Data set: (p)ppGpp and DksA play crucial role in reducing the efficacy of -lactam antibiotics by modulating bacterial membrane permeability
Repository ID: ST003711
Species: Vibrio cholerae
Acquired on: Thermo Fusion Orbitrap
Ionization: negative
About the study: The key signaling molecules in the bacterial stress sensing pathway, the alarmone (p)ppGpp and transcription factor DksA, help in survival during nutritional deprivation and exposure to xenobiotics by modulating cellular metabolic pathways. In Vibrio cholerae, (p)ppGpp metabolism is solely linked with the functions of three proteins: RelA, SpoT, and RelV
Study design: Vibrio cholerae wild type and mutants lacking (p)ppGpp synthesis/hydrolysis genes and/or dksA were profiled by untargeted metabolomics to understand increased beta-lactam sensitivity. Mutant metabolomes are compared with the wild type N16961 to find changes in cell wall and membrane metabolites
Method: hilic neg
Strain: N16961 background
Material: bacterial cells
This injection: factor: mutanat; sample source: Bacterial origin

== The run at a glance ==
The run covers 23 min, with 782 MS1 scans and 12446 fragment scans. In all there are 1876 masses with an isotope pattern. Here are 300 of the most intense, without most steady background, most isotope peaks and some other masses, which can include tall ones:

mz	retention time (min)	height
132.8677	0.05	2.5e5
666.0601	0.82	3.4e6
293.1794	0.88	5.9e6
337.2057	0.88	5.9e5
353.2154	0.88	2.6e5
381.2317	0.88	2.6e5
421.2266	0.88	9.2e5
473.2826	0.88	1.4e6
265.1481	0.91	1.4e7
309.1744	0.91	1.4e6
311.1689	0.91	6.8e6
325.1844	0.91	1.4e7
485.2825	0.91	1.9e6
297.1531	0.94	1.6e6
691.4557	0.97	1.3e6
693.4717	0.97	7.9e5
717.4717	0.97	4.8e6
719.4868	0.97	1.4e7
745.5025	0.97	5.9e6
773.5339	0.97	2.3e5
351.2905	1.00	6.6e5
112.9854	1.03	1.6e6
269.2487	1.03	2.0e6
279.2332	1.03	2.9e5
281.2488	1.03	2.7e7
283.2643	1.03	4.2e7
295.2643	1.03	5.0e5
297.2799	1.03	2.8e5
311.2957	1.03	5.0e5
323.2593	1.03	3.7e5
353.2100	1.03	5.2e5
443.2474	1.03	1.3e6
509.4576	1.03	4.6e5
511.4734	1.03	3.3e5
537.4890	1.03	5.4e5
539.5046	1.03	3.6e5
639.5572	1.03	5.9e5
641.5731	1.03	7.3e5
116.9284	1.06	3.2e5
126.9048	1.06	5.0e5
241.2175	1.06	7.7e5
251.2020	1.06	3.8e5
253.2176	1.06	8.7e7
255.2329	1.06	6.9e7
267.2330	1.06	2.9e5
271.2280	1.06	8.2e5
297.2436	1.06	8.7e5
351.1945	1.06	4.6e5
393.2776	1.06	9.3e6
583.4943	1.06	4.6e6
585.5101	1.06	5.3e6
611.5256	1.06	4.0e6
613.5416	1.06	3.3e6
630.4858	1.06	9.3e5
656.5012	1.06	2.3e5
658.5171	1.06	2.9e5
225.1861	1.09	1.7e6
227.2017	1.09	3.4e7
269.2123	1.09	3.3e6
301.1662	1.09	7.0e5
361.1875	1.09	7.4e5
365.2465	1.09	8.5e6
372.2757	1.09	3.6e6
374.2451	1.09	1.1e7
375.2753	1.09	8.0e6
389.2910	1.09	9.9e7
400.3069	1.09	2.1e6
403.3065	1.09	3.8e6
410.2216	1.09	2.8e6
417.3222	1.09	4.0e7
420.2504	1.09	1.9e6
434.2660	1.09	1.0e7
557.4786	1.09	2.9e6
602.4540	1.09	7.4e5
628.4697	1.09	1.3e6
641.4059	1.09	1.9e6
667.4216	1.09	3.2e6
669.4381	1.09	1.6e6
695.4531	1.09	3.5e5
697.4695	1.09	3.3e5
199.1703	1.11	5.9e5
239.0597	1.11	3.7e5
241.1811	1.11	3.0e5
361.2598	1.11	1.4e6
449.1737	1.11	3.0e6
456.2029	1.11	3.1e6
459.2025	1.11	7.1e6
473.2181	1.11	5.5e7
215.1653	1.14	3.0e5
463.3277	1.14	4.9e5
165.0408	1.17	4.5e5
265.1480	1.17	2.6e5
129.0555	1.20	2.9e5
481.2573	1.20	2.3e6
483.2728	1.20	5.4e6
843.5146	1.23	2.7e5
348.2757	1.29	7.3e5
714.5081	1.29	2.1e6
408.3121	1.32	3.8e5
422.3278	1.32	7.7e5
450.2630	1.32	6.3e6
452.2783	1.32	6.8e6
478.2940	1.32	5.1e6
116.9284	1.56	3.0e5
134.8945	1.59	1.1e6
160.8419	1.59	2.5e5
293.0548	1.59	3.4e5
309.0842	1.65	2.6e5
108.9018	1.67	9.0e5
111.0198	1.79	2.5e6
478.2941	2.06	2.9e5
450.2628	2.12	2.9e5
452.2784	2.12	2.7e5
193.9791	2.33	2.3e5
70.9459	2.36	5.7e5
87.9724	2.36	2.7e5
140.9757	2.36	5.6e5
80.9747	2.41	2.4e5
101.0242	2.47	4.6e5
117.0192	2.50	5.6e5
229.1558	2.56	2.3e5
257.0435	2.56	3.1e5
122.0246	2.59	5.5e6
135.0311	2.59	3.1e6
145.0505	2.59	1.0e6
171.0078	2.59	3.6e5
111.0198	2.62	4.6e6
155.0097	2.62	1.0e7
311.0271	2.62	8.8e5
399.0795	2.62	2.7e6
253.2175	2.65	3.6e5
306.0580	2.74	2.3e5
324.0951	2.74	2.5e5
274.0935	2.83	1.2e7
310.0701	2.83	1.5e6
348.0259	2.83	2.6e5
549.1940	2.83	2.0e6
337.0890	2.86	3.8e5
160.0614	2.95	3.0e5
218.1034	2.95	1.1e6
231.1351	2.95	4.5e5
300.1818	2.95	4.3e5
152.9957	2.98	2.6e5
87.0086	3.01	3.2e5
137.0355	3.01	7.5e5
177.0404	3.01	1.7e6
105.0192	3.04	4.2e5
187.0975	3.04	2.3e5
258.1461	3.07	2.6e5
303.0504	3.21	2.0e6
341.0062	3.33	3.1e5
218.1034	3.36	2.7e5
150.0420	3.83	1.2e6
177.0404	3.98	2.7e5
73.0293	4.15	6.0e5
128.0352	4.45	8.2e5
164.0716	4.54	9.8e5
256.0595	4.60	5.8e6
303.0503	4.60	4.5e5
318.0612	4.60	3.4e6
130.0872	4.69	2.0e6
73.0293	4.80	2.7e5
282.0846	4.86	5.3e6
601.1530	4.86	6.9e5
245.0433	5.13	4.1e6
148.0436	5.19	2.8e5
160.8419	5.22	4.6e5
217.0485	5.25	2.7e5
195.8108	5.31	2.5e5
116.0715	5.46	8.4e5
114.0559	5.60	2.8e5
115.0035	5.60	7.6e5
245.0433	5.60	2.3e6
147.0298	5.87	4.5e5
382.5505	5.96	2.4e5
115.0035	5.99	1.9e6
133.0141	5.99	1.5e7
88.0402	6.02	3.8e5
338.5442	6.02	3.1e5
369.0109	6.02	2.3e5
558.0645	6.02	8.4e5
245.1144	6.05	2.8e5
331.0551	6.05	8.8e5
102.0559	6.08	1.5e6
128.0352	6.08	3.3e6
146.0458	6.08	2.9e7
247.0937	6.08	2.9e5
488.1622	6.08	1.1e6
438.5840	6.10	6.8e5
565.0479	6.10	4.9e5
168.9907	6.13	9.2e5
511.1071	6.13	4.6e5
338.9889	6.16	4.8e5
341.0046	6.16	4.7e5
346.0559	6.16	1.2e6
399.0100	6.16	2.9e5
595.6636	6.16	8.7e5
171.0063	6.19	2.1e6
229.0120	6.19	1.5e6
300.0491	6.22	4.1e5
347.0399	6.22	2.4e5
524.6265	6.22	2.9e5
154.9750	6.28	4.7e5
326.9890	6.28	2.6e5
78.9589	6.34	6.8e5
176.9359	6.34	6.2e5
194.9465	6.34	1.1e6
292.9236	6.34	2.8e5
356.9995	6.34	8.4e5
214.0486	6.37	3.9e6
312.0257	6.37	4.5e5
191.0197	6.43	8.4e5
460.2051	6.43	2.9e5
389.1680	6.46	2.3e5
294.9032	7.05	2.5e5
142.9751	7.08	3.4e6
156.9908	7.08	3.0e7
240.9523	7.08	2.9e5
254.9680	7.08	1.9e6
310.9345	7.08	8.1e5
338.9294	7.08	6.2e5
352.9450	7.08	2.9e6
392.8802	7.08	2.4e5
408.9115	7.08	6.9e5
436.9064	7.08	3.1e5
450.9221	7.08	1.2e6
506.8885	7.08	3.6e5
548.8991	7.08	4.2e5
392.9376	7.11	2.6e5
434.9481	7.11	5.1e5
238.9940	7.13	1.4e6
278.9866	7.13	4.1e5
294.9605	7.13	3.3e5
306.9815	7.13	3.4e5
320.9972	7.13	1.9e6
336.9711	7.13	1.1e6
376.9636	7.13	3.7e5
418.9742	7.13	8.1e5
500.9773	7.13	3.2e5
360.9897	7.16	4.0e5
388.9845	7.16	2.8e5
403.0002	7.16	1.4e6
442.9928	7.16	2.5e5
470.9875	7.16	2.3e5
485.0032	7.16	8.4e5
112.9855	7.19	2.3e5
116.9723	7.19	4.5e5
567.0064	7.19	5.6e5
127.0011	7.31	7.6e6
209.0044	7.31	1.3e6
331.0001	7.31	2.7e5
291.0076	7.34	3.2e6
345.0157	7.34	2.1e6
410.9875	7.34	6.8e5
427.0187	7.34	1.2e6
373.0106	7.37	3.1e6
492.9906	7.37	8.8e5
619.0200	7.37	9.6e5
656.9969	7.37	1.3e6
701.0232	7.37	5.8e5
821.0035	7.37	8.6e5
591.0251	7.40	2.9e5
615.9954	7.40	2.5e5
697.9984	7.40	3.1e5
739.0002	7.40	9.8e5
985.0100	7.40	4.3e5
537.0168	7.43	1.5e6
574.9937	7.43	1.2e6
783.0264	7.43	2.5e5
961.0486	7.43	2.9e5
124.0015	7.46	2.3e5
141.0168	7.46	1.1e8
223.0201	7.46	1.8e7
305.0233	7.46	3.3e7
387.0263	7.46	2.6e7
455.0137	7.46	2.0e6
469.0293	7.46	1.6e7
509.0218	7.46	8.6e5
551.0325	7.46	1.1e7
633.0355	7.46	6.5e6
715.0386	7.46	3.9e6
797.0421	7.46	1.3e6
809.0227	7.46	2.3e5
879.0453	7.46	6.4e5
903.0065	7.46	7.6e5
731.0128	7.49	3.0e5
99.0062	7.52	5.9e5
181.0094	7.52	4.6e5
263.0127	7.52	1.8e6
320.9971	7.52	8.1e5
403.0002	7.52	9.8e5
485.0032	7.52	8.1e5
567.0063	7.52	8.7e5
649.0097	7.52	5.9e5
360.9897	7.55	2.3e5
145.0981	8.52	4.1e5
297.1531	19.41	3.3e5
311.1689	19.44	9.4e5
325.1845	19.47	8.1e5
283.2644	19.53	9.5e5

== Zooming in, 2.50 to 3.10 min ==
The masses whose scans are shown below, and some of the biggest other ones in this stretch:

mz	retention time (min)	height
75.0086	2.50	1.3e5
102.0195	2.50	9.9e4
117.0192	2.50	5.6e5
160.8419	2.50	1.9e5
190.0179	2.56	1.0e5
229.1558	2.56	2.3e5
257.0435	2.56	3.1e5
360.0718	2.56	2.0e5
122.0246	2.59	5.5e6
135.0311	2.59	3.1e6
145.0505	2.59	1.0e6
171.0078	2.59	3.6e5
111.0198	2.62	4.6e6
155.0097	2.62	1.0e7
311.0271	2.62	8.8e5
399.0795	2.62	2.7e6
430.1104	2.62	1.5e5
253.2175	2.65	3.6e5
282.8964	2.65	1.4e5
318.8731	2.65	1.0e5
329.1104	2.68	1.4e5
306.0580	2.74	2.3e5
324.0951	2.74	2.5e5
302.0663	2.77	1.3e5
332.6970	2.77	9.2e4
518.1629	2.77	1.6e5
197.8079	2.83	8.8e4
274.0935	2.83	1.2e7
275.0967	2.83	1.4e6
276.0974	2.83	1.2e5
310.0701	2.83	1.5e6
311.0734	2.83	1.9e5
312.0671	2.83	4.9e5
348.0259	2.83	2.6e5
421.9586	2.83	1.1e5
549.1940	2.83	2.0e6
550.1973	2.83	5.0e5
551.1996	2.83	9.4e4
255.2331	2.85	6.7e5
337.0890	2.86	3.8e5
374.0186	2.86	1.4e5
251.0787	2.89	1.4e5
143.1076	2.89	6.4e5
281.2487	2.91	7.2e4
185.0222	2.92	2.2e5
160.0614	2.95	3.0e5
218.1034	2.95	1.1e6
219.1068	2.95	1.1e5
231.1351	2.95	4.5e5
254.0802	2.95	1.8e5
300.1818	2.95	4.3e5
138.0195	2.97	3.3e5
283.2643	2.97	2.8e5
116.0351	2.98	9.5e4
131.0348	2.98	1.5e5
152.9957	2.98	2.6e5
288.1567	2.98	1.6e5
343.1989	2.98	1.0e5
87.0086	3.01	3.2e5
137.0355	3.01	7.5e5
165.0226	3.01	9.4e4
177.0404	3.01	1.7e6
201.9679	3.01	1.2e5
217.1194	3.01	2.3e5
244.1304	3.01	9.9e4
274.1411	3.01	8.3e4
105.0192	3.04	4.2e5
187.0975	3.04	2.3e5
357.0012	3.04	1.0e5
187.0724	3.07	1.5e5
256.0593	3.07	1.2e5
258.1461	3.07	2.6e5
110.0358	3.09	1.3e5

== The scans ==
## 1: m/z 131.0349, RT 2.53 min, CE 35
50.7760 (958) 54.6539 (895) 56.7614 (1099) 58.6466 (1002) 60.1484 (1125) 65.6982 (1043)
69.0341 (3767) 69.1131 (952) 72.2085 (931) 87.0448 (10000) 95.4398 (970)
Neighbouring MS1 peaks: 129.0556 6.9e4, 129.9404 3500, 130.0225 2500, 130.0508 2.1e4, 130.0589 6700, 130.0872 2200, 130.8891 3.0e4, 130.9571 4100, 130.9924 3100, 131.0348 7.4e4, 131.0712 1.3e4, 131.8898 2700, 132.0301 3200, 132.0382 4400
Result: C5H7O4-; most likely C5H8O4 as [M-H]-. No structure assigned. Confidence 0.96.
Chance of each structure for C5H8O4 [M-H]-:
2-hydroxy-2-methyl-3-oxobutanoic acid, CC(=O)C(C)(O)C(=O)O, p=14%
Glutaric acid, O=C(O)CCCC(=O)O, p=9%
Methylsuccinic acid, CC(CC(=O)O)C(=O)O, p=7%
Dimethylmalonic acid, CC(C)(C(=O)O)C(=O)O, p=6%
something else, p=64%
Peaks:
m/z 69.0341 C4H5O- (CH2O3 lost)
m/z 87.0448 C4H7O2- (CO2 lost)

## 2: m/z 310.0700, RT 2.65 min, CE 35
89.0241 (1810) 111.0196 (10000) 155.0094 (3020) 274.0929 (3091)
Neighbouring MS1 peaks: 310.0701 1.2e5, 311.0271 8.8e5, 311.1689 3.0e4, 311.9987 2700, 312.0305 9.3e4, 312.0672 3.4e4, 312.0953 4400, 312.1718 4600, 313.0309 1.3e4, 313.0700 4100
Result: Best ion formula, uncertain: C11H17ClNO7-. A better scan would help confirm this. Some main peaks are unassigned, so the spectrum may be mixed.

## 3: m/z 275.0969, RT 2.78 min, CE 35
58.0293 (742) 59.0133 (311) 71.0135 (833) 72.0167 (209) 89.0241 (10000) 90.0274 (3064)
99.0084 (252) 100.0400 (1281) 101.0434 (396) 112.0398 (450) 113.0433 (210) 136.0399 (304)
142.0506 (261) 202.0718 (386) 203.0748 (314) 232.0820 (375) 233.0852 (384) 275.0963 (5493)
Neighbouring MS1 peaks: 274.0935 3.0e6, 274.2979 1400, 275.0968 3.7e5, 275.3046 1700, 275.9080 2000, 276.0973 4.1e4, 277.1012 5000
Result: C11H16NO7-; most likely C11H17NO7 as [M-H]-. No structure assigned. What was isolated is the M+1 isotope of that ion. Confidence 0.92.

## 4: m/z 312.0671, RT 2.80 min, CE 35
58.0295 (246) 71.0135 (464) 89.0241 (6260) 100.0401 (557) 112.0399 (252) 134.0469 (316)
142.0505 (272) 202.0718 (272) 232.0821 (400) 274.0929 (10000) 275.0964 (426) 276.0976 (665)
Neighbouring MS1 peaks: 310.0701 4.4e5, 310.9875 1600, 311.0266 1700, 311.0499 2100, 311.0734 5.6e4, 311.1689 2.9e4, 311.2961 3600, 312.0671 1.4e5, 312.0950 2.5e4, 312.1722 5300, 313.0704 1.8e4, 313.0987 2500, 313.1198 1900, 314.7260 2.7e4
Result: C11H17ClNO7-; most likely C11H17NO7 as [M+Cl]-. No structure assigned. What was isolated is the M+2 isotope of that ion. Confidence 0.84.

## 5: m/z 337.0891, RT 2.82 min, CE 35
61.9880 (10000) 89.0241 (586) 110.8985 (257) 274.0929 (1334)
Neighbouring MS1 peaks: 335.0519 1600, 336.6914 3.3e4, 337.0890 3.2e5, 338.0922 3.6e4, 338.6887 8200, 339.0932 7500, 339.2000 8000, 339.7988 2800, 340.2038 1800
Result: Comes out with scan 2, and together they fit one molecule, C11H17NO7, as [M+Cl]- there and [M+NO3]- here. So this ion is probably C11H17N2O10-.
Peaks:
m/z 89.0241 C3H5O3-

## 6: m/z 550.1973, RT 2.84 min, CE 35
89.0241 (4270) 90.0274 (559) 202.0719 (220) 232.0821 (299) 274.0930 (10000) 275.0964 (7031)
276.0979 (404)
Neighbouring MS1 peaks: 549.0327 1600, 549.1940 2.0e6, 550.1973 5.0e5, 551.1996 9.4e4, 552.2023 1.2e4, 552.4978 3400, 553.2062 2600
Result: Best ion formula, uncertain: C22H33N2O14-. What was isolated is the M+1 isotope of that ion. Confidence 0.90.

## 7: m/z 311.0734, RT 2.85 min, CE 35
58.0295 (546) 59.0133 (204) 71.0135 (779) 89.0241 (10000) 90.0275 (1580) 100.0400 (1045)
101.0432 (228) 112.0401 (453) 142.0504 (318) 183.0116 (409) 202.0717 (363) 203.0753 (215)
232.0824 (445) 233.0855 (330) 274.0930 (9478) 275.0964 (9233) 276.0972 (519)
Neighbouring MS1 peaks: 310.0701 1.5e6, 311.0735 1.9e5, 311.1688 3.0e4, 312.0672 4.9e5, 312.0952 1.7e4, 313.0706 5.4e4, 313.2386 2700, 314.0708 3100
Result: C11H17ClNO7-; most likely C11H17NO7 as [M+Cl]-. No structure assigned. What was isolated is the M+1 isotope of that ion. Confidence 0.84.

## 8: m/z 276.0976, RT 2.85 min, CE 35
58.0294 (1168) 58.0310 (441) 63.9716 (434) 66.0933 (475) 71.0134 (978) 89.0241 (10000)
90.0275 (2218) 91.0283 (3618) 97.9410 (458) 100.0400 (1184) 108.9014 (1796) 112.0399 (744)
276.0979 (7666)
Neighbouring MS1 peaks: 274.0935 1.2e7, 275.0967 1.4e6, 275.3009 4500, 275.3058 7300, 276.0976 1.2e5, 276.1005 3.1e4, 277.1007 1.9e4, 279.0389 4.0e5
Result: Unassigned.

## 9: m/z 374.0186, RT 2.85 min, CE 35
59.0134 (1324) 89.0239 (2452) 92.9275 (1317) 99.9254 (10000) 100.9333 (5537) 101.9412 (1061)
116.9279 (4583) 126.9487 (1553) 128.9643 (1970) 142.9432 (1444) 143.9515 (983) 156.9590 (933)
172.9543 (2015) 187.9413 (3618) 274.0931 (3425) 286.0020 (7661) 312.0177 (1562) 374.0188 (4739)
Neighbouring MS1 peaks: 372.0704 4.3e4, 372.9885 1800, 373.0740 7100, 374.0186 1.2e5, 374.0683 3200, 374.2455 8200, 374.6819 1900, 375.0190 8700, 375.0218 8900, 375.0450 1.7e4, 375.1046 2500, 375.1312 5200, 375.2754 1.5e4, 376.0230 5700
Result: Likely inorganic or metal-containing ion. Confidence 0.80.

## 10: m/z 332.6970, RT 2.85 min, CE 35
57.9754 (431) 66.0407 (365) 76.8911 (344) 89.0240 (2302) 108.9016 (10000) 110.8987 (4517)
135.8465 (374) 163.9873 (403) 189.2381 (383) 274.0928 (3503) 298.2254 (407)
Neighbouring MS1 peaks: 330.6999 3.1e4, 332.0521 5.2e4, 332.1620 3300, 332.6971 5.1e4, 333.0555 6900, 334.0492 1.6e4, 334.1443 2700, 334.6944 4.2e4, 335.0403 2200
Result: Likely inorganic or metal-containing ion. Confidence 0.80. The spectrum may be mixed.

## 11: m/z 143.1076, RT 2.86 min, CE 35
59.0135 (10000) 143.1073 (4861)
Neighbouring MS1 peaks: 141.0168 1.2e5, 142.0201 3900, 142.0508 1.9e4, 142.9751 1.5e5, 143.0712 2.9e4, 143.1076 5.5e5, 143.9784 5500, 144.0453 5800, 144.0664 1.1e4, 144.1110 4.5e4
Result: C8H15O2-; most likely C8H16O2 as [M-H]-. No structure assigned. A better scan would help confirm this. Confidence 0.74.
Chance of each structure for C8H16O2 [M-H]-:
Hexyl acetate, CCCCCCOC(C)=O, p=22%
something else, p=78%
Peaks:
m/z 59.0135 C2H3O2- (C6H12 lost)
m/z 143.1073 C8H15O2- precursor

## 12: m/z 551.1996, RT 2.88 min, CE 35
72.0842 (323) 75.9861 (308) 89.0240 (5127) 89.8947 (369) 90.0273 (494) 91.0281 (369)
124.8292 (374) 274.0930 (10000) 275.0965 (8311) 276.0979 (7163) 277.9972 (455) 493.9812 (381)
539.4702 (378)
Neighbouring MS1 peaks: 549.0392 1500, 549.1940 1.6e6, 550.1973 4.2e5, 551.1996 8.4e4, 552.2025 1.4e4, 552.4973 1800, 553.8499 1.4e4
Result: Best ion formula, uncertain: C22H33N2O14-. What was isolated is the M+2 isotope of that ion. Confidence 0.53.

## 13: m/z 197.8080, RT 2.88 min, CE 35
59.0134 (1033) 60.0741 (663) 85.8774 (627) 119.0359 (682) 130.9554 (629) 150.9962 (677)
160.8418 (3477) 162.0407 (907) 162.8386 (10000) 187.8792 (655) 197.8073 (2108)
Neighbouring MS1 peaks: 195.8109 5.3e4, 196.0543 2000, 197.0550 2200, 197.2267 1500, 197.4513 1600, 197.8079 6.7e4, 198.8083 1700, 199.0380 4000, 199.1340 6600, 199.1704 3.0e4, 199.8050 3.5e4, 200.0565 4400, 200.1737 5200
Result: Likely inorganic or metal-containing ion. Confidence 0.80.

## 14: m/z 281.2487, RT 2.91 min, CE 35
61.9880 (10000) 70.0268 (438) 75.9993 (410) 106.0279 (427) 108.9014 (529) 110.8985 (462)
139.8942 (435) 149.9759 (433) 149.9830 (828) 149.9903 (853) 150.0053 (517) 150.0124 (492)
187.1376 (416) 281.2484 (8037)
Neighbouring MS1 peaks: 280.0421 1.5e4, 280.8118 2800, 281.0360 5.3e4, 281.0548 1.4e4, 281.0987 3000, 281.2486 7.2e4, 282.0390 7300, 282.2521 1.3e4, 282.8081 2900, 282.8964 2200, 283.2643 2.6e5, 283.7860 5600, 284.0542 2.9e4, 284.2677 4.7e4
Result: Best ion formula, uncertain: C18H33O2-. Some main peaks are unassigned, so the spectrum may be mixed. The spectrum may be mixed.

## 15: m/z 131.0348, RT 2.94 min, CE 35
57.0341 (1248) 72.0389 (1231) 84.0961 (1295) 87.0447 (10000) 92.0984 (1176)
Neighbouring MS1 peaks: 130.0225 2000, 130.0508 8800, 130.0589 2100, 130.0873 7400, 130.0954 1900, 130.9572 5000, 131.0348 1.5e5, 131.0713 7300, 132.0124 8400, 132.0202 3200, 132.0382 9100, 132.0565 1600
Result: C5H7O4-; most likely C5H8O4 as [M-H]-. No structure assigned. Confidence 0.91.
Chance of each structure for C5H8O4 [M-H]-:
Dimethylmalonic acid, CC(C)(C(=O)O)C(=O)O, p=25%
2-hydroxy-2-methyl-3-oxobutanoic acid, CC(=O)C(C)(O)C(=O)O, p=9%
something else, p=66%
Peaks:
m/z 57.0341 C3H5O- (C2H2O3 lost)
m/z 87.0447 C4H7O2- (CO2 lost)

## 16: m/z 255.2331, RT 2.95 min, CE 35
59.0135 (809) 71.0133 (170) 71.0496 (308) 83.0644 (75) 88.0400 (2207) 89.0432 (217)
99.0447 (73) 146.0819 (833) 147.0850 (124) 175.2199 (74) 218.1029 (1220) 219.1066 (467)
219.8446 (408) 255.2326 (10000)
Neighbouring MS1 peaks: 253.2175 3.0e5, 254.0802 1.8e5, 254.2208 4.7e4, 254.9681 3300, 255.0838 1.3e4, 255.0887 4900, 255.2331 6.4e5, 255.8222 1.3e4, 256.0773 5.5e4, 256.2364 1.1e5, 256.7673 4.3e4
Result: C16H31O2-; most likely C16H32O2 as [M-H]-. No structure assigned.

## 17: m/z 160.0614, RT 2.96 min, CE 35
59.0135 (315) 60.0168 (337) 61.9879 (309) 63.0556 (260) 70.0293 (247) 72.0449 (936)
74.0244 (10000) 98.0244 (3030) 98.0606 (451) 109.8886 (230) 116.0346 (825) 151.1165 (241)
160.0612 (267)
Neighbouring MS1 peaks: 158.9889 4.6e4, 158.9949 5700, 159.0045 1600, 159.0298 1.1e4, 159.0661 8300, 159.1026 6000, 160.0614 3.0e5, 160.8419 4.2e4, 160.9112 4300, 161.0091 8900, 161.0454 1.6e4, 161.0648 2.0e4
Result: C6H10NO4-; most likely C6H11NO4 as [M-H]-. No structure assigned. Confidence 0.99.
Chance of each structure for C6H11NO4 [M-H]-:
N-acetyl-threonine, CC(=O)NC(C(=O)O)C(C)O, p=26%
3-hydroxybutyroyl glycine, CC(O)CC(=O)NCC(=O)O, p=5%
something else, p=69%
Peaks:
m/z 72.0449 C3H6NO- (C3H4O3 lost)
m/z 74.0244 C2H4NO2- (C4H6O2 lost)
m/z 98.0244 C4H4NO2- (C2H6O2 lost)
m/z 98.0606 C5H8NO- (CH2O3 lost)
m/z 116.0346 C4H6NO3- (C2H4O lost)
m/z 160.0612 C6H10NO4- precursor

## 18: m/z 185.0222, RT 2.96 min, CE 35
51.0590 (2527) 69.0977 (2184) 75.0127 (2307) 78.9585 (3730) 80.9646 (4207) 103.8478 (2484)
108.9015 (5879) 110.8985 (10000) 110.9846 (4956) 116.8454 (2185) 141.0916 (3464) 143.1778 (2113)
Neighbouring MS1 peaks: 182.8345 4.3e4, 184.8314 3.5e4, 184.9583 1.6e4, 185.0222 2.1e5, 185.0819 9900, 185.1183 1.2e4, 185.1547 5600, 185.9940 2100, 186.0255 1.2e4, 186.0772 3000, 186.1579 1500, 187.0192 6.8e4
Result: Likely inorganic or metal-containing ion. Confidence 0.65.

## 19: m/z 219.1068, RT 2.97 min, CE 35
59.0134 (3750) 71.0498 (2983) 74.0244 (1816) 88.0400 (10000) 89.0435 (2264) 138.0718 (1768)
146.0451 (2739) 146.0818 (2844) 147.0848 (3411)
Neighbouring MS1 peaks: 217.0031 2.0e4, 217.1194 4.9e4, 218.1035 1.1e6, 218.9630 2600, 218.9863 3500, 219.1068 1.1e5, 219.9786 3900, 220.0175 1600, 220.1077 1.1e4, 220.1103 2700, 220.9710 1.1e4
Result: [M-H]- of C9H17NO5; best candidate, uncertain: pantothenic acid, CC(C)(CO)C(O)C(=O)NCCC(=O)O. What was isolated is the M+1 isotope of that ion. Confidence 0.52.

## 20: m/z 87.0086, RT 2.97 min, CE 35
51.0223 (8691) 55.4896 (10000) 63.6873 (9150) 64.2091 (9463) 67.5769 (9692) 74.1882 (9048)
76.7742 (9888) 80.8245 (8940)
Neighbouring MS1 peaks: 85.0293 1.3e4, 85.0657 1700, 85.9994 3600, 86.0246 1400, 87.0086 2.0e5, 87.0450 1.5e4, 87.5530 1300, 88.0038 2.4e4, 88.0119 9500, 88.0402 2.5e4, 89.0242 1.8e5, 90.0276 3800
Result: Composition C3H3O3-; not identified further. This ion alone may not settle the call. Some main peaks are unassigned, so the spectrum may be mixed.

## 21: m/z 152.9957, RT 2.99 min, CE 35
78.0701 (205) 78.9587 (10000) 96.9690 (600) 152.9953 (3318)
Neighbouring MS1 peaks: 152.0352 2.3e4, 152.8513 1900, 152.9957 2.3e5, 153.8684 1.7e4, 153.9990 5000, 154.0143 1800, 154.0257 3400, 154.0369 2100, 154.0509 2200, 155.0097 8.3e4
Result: Composition C3H6O5P-; not identified further. Confidence 0.96.
Peaks:
m/z 78.9587 O3P- (C3H6O2 lost)
m/z 96.9690 H2O4P- (C3H4O lost)
m/z 152.9953 C3H6O5P- precursor

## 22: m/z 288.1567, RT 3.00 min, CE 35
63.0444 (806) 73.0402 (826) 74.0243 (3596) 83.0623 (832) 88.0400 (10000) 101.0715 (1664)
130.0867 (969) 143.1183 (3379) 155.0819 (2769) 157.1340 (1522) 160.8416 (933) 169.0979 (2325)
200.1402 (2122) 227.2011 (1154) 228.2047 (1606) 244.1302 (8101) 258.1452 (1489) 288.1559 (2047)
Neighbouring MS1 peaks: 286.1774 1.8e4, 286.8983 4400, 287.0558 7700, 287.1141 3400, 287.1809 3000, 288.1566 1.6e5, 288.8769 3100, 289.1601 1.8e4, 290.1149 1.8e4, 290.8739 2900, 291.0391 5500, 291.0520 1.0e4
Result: C12H22N3O5-; most likely C12H23N3O5 as [M-H]-. No structure assigned. Confidence 0.98.
Peaks:
m/z 63.0444 C2H7O2-
m/z 73.0402 C2H5N2O-
m/z 74.0243 C2H4NO2-
m/z 88.0400 C3H6NO2-
m/z 101.0715 C4H9N2O-
m/z 130.0867 C6H12NO2-
m/z 143.1183 C7H15N2O-
m/z 155.0819 C7H11N2O2-
m/z 157.1340 C8H17N2O-
m/z 169.0979 C8H13N2O2-
m/z 200.1402 C9H18N3O2- (C3H4O3 lost)
m/z 244.1302 C10H18N3O4- (C2H4O lost)
m/z 258.1452 C11H20N3O4- (CH2O lost)
m/z 288.1559 C12H22N3O5- precursor

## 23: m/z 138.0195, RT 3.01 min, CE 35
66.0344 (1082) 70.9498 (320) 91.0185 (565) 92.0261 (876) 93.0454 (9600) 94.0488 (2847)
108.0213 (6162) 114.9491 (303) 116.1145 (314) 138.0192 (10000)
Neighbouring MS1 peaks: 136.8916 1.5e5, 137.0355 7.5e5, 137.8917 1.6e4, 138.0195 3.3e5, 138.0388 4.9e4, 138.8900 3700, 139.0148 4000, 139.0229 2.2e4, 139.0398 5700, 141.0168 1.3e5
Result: Composition C6H4NO3-; not identified further.

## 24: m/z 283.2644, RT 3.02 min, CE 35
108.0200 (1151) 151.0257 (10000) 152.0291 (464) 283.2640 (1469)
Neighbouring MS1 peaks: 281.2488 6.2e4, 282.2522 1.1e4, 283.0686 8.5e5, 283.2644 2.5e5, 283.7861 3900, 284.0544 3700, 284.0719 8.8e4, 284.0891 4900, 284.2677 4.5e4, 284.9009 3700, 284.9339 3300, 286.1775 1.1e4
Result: Best ion formula, uncertain: C18H35O2-. Some main peaks are unassigned, so the spectrum may be mixed. The spectrum may be mixed.

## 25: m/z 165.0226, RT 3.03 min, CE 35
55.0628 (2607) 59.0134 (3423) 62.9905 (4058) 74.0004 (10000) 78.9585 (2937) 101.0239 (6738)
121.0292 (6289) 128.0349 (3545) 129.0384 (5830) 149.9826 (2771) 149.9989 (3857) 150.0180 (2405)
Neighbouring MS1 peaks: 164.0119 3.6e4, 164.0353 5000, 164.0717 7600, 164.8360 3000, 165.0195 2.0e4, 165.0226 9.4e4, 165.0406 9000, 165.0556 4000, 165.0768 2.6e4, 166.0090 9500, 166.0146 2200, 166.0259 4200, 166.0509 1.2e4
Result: Composition C5H9O4S-; not identified further. Confidence 0.96.
Peaks:
m/z 59.0134 C2H3O2-
m/z 62.9905 CH3OS-
m/z 101.0239 C4H5O3- (CH4OS lost)

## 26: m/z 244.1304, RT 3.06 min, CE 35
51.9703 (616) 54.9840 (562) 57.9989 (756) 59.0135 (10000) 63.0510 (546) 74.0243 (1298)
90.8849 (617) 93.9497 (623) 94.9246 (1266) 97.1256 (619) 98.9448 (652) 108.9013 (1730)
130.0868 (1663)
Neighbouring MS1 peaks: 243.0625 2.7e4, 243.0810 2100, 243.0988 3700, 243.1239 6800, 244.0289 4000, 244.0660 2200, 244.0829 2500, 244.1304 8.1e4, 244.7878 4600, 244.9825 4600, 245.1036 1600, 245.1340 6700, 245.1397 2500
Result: Comes out with scan 22, which has this ion among its fragments, so it may be a piece formed before the scan. From this scan alone: C10H18N3O4-; most likely C10H19N3O4 as [M-H]-. No structure assigned. A better scan would help confirm this. Confidence 0.86.
Peaks:
m/z 59.0135 C2H3O2-
m/z 74.0243 C2H4NO2-
m/z 130.0868 C6H12NO2-

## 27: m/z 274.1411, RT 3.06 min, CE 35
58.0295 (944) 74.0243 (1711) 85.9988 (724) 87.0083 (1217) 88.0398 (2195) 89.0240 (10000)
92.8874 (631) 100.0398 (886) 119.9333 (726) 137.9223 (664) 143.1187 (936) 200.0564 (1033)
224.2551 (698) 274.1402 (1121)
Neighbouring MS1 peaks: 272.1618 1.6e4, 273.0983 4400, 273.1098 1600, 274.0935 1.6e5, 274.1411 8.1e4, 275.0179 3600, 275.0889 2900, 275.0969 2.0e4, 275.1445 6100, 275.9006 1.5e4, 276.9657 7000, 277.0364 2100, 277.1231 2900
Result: C11H20N3O5-; most likely C11H21N3O5 as [M-H]-. No structure assigned. Confidence 0.96.
Peaks:
m/z 58.0295 C2H4NO-
m/z 74.0243 C2H4NO2-
m/z 87.0083 C3H3O3-
m/z 88.0398 C3H6NO2-
m/z 89.0240 C3H5O3-
m/z 100.0398 C4H6NO2-
m/z 143.1187 C7H15N2O-
m/z 200.0564 C8H10NO5- (C3H10N2 lost)
m/z 274.1402 C11H20N3O5- precursor

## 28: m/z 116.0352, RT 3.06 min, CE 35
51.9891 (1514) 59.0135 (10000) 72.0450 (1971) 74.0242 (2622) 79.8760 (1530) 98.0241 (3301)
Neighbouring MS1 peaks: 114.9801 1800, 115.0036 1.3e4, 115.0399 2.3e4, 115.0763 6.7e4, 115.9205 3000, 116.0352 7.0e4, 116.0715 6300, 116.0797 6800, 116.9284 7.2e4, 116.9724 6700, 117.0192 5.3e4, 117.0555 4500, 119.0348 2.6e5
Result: Composition C4H6NO3-; not identified further. Confidence 0.99.
Peaks:
m/z 59.0135 C2H3O2- (C2H3NO lost)
m/z 72.0450 C3H6NO- (CO2 lost)
m/z 74.0242 C2H4NO2- (C2H2O lost)
m/z 98.0241 C4H4NO2- (H2O lost)

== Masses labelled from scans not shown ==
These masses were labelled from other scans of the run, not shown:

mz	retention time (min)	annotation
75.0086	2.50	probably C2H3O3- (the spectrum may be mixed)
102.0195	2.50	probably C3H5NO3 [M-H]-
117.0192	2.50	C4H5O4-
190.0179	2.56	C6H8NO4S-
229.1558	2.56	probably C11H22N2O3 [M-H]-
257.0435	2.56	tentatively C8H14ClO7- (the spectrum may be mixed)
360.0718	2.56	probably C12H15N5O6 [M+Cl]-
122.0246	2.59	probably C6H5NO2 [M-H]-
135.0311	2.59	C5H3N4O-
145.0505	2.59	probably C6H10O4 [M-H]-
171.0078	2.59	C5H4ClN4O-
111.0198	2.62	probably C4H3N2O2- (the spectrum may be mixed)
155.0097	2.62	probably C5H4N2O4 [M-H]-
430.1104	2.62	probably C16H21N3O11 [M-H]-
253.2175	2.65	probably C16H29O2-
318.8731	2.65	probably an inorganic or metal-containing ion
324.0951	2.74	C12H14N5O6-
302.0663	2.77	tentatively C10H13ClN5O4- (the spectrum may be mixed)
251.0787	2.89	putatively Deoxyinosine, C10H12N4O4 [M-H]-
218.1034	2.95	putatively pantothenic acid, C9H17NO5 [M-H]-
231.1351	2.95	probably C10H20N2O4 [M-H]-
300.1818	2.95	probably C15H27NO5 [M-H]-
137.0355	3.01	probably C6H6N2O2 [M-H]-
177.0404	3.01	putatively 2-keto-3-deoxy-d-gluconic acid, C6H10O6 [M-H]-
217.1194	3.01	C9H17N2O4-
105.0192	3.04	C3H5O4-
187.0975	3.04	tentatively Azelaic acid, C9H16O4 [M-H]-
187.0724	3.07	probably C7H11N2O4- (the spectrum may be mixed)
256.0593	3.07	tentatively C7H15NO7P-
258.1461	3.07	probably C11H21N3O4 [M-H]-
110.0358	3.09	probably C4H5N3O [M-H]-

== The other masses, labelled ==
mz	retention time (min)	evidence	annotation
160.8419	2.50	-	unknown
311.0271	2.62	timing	probably [2M-H]- of the molecule that gives 155.0097 (C5H4N2O4)
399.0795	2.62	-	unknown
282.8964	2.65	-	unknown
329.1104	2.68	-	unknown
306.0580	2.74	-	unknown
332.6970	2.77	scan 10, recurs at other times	probably an inorganic or metal-containing ion (perhaps background, or a peak's tail)
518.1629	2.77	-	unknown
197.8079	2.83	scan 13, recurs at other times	probably an inorganic or metal-containing ion (perhaps background, or a peak's tail)
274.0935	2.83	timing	probably [M-H]- of the molecule that gives 310.0701 (tentatively C11H17NO7)
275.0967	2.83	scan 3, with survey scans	probably an isotope peak of 274.0935
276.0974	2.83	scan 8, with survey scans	probably an isotope peak of 274.0935
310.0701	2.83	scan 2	tentatively C11H17ClNO7- (the spectrum may be mixed), which with 274.0935, 337.0890 and 549.1940 fits [M+Cl]- of C11H17NO7
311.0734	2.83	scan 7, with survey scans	probably an isotope peak of 310.0701
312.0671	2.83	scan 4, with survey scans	probably an isotope peak of 310.0701
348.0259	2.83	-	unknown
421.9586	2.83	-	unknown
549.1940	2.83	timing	probably [2M-H]- of the molecule that gives 310.0701 (tentatively C11H17NO7)
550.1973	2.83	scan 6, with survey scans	probably an isotope peak of 549.1940
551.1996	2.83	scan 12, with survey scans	probably an isotope peak of 549.1940
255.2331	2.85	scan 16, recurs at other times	probably C16H32O2 [M-H]- (perhaps background, or a peak's tail)
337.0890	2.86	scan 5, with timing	probably [M+NO3]- of the molecule that gives 310.0701 (tentatively C11H17NO7)
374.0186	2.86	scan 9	probably an inorganic or metal-containing ion
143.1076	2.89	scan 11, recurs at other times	probably C8H16O2 [M-H]- (perhaps background, or a peak's tail)
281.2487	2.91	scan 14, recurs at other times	tentatively C18H33O2- (the spectrum may be mixed) (perhaps background, or a peak's tail)
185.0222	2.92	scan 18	probably an inorganic or metal-containing ion
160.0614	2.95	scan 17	probably C6H11NO4 [M-H]-
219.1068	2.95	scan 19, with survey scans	probably an isotope peak of 218.1034
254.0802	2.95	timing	probably [M+Cl]- of the molecule that gives 218.1034 (putatively pantothenic acid)
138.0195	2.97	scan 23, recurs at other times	probably C6H4NO3- (perhaps background, or a peak's tail)
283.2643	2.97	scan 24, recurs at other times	tentatively C18H35O2- (the spectrum may be mixed) (perhaps background, or a peak's tail)
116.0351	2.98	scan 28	C4H6NO3-
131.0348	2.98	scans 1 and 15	probably C5H8O4 [M-H]-
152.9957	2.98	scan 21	C3H6O5P-
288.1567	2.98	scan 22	probably C12H23N3O5 [M-H]-
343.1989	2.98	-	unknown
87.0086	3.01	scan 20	probably C3H3O3- (the spectrum may be mixed)
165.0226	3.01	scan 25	C5H9O4S-
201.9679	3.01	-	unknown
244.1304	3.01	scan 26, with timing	C10H18N3O4-, probably an in-source fragment of the molecule that gives 288.1567 (C12H23N3O5)
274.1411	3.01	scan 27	probably C11H21N3O5 [M-H]-
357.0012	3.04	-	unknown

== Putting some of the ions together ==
- At 2.62 min, 2 masses probably come from one molecule, C5H4N2O4: 155.0097 [M-H]- and 311.0271 [2M-H]-.
- At 2.83 min, 4 masses probably come from one molecule, C11H17NO7: 310.0701 [M+Cl]-, 274.0935 [M-H]-, 337.0890 [M+NO3]- and 549.1940 [2M-H]-.
- At 2.95 min, 2 masses probably come from one molecule, putatively pantothenic acid (C9H17NO5): 218.1034 [M-H]- and 254.0802 [M+Cl]-.
- At 2.98 min, 2 masses probably come from one molecule, C12H23N3O5: 288.1567 [M-H]- and 244.1304 fragment.